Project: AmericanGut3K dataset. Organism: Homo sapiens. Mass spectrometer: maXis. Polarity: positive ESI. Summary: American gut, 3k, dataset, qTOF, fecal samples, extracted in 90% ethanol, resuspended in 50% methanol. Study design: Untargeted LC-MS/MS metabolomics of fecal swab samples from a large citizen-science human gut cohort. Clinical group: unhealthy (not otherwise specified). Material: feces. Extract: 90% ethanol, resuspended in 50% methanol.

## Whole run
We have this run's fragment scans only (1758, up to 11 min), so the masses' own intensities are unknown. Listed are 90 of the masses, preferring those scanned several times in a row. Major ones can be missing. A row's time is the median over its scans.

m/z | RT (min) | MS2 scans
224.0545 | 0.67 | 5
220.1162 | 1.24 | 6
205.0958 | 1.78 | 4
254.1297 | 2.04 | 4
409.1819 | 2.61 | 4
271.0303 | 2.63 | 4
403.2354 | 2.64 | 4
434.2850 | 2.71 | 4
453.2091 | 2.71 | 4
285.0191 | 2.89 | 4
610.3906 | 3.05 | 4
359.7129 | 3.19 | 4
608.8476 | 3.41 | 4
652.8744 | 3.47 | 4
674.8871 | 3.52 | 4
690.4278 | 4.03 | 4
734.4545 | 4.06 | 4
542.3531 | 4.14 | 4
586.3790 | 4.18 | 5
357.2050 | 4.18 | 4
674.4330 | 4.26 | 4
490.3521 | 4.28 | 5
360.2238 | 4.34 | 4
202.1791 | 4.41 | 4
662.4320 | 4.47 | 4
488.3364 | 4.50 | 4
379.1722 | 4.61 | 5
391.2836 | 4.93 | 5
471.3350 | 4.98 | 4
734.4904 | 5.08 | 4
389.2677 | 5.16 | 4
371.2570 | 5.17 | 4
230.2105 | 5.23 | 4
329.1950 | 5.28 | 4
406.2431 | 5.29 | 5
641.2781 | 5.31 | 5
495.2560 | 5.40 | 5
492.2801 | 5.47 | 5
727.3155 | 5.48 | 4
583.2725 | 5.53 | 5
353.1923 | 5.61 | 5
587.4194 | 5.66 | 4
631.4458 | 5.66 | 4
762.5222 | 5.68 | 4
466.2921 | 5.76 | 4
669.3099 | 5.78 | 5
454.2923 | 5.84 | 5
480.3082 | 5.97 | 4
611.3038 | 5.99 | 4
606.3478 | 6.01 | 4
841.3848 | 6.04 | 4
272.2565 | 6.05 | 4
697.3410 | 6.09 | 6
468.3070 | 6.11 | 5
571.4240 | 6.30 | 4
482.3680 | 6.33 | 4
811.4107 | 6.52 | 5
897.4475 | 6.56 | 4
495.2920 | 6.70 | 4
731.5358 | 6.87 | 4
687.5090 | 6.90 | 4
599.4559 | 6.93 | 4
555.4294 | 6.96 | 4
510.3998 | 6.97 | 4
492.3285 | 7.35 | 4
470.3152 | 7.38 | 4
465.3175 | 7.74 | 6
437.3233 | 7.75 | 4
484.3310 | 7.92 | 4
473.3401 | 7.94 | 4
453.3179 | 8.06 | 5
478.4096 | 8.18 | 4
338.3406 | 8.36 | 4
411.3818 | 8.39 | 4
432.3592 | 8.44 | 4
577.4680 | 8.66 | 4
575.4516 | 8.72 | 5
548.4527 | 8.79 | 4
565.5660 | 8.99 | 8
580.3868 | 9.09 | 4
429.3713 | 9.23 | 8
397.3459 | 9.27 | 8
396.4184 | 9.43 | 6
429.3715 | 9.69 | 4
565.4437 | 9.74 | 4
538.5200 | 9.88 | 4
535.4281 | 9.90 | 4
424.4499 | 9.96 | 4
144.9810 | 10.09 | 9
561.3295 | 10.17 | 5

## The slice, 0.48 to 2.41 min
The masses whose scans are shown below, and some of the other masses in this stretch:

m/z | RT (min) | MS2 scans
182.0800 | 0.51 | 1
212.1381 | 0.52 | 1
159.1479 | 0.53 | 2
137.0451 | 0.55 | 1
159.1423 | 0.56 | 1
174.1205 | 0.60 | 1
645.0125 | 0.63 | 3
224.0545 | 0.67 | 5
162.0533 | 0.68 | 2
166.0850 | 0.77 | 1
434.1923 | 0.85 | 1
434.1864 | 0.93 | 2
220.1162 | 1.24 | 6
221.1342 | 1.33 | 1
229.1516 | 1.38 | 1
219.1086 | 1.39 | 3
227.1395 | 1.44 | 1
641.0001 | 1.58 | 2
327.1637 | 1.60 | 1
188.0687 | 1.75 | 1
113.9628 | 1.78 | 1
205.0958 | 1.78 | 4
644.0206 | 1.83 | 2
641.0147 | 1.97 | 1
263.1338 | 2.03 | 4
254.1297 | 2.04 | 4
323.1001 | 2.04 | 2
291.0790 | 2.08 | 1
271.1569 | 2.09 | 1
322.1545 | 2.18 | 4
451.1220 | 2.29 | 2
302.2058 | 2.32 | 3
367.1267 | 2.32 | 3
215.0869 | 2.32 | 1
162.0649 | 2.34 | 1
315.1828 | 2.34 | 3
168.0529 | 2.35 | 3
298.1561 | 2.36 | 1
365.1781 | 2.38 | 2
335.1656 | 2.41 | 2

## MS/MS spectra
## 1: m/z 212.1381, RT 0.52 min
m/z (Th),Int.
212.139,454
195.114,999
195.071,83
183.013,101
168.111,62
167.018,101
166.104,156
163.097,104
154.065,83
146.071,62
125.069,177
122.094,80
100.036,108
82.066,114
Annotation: The ion is C10H18N3O2+. This scan alone may not settle the call.

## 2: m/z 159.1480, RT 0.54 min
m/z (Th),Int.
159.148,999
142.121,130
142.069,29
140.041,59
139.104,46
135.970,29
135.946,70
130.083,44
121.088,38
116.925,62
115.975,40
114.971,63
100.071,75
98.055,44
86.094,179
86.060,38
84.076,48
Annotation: The ion is C8H19N2O+. This scan alone may not settle the call.

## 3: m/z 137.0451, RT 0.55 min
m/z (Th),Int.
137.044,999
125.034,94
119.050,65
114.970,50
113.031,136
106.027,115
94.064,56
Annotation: Tentative composition C5H5N4O+. This scan alone may not settle the call.

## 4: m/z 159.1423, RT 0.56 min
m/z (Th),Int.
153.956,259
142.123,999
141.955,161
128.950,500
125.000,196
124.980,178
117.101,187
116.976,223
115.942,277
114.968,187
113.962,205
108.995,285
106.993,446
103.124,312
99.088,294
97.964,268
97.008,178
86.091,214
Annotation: Not annotated.

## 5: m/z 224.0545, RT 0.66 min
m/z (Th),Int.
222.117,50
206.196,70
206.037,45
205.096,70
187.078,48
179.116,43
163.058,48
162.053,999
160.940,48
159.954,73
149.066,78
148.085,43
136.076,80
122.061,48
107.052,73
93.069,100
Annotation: The ion is C10H10NO5+. This scan alone may not settle the call.

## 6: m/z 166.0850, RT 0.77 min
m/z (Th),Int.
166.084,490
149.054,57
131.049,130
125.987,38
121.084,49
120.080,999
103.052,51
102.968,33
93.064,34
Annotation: Ion C9H12NO2+, likely [M+H]+ of C9H11NO2; structure open. This scan alone may not settle the call. Estimated probability 0.89.
Structure candidates, most likely first: 6% Cinnamic acid, O=C(O)C=Cc1ccccc1 as [M+NH4]+ | 5% Phenylalanine, NC(Cc1ccccc1)C(=O)O as [M+H]+ | 89% not listed
Peaks: 166.084 = C9H12NO2+ (precursor) | 131.049 = C9H7O+ | 120.080 = C8H10N+

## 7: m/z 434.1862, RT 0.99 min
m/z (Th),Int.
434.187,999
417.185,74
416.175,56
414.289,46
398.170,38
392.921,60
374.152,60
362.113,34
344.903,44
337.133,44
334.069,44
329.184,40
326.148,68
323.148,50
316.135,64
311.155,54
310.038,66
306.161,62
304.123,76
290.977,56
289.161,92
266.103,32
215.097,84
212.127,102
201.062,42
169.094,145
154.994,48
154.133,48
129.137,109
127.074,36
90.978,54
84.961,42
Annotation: Tentatively Acetophenazine, CC(=O)c1ccc2c(c1)N(CCCN1CCN(CCO)CC1)c1ccccc1S2 or a related isomer (C23H29N3O2S, [M+Na]+). This scan alone may not settle the call. Estimated probability 0.57.
Structure candidates for C23H29N3O2S [M+Na]+, most likely first: 31% Acetophenazine, CC(=O)c1ccc2c(c1)N(CCCN1CCN(CCO)CC1)c1ccccc1S2 | 69% not listed
Peaks: 434.187 = C23H29N3NaO2S+ (precursor) | 417.185 = C23H28N3NaOS+• | 416.175 = C23H27N3NaOS+ | 374.152 = C22H25NNaOS+ | 337.133 = C18H22N2NaOS+ | 329.184 = C20H24N3Na+• | 289.161 = C18H25OS+ | 212.127 = C12H17N2Na+• | 169.094 = C6H14N2NaO2+ | 154.133 = C8H16N3+

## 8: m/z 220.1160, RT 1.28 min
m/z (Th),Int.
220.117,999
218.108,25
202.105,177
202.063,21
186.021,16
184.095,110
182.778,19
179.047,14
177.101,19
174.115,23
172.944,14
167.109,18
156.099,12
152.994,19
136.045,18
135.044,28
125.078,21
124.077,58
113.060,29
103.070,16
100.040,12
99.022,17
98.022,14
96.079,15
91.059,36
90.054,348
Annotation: Neutral losses: H2O to 202.105, 2 H2O to 184.095.

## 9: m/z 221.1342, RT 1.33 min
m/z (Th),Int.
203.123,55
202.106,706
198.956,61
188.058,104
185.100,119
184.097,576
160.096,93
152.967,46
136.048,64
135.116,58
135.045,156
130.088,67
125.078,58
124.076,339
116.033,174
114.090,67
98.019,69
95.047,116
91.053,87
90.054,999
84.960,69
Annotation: Small ions: 135.116 C10H15+.

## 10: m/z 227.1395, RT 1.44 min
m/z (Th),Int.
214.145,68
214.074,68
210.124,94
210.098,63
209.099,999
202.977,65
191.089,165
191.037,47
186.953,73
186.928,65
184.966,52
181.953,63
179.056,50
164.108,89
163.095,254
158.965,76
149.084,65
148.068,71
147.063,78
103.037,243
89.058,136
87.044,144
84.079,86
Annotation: Small ions: 89.058 C4H9O2+, 87.044 C4H7O2+.

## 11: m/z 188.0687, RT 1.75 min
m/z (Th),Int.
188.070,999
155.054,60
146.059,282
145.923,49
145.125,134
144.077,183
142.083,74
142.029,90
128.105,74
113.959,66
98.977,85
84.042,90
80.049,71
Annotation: Neutral losses: C2H2O to 146.059. Small ions: 80.049 C5H6N+.

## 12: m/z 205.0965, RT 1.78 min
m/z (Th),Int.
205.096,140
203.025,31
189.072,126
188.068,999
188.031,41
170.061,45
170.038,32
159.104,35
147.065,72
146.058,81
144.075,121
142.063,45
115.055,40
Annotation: The ion is C11H13N2O2+. This scan alone may not settle the call.

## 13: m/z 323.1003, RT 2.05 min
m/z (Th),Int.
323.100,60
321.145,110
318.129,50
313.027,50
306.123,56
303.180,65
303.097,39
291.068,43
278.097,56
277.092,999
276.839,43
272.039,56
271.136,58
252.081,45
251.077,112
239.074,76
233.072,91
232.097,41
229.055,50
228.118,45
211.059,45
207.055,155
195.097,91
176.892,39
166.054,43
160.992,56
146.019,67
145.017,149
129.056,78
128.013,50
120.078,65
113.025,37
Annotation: Tentative composition C18H15N2O4+. This scan alone may not settle the call.

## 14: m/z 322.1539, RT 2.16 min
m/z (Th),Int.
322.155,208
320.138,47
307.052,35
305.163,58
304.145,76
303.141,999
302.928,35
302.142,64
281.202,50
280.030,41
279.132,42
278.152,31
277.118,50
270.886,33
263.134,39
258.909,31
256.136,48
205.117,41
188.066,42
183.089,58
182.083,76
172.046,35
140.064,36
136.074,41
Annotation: Tentative composition C19H20N3O2+. This scan alone may not settle the call.

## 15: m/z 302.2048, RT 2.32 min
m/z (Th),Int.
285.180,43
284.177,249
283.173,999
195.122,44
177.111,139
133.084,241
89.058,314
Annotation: Reads as magnesium adduct ion (MgC16H31O2Na+). Estimated probability 0.53.

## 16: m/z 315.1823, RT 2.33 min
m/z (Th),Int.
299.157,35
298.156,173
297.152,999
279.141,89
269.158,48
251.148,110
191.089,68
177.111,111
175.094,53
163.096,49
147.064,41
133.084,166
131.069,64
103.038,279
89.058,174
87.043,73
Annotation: Reads as magnesium adduct ion (MgC15H31O3S+). Estimated probability 0.50.

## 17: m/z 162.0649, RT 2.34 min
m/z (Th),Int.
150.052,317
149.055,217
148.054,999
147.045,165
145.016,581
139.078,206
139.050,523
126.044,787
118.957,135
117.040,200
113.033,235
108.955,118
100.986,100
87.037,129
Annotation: Neutral losses: 2 H2O to 126.044.

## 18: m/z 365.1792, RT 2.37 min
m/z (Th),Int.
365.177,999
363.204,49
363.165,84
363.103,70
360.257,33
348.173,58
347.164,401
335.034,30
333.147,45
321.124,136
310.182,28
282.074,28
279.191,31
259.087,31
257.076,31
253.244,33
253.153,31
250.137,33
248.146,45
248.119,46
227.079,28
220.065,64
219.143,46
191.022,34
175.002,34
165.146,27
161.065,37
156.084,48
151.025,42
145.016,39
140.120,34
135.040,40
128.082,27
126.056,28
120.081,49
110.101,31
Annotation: Tentative composition C21H22FN4O+. This scan alone may not settle the call.

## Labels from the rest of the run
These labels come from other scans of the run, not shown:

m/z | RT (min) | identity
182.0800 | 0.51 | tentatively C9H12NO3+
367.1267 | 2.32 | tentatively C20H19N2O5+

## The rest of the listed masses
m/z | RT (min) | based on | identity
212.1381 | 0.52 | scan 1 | probably C10H18N3O2+
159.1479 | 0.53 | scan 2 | probably C8H19N2O+
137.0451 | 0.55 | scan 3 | tentatively C5H5N4O+
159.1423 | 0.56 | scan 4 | unknown
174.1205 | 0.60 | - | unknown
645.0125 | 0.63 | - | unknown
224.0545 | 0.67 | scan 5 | probably C10H10NO5+
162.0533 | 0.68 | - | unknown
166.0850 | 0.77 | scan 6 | probably C9H11NO2 [M+H]+
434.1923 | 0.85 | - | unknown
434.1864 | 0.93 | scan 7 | tentatively Acetophenazine or an isomer, C23H29N3O2S [M+Na]+
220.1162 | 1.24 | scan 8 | unknown
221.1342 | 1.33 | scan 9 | unknown
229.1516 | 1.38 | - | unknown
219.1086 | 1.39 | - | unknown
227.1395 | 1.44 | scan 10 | unknown
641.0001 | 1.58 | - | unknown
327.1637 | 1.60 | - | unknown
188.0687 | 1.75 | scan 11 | unknown
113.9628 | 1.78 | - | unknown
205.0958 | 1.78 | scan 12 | probably C11H13N2O2+
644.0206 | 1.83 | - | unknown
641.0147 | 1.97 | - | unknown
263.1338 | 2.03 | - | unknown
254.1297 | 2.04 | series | probably a PEG-type polymer or detergent, one of a series with steps of C2H4O
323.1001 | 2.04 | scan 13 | tentatively C18H15N2O4+
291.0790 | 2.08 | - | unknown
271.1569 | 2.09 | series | probably a PEG-type polymer or detergent, one of a series with steps of C2H4O
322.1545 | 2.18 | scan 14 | tentatively C19H20N3O2+
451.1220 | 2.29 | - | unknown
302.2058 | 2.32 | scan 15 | probably a magnesium adduct ion
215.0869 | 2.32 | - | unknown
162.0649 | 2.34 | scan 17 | unknown
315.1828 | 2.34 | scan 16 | probably a magnesium adduct ion, in a PEG-type series, so probably a contaminant
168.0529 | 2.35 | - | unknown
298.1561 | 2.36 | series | probably a PEG-type polymer or detergent, one of a series with steps of C2H4O
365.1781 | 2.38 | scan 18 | tentatively C21H22FN4O+
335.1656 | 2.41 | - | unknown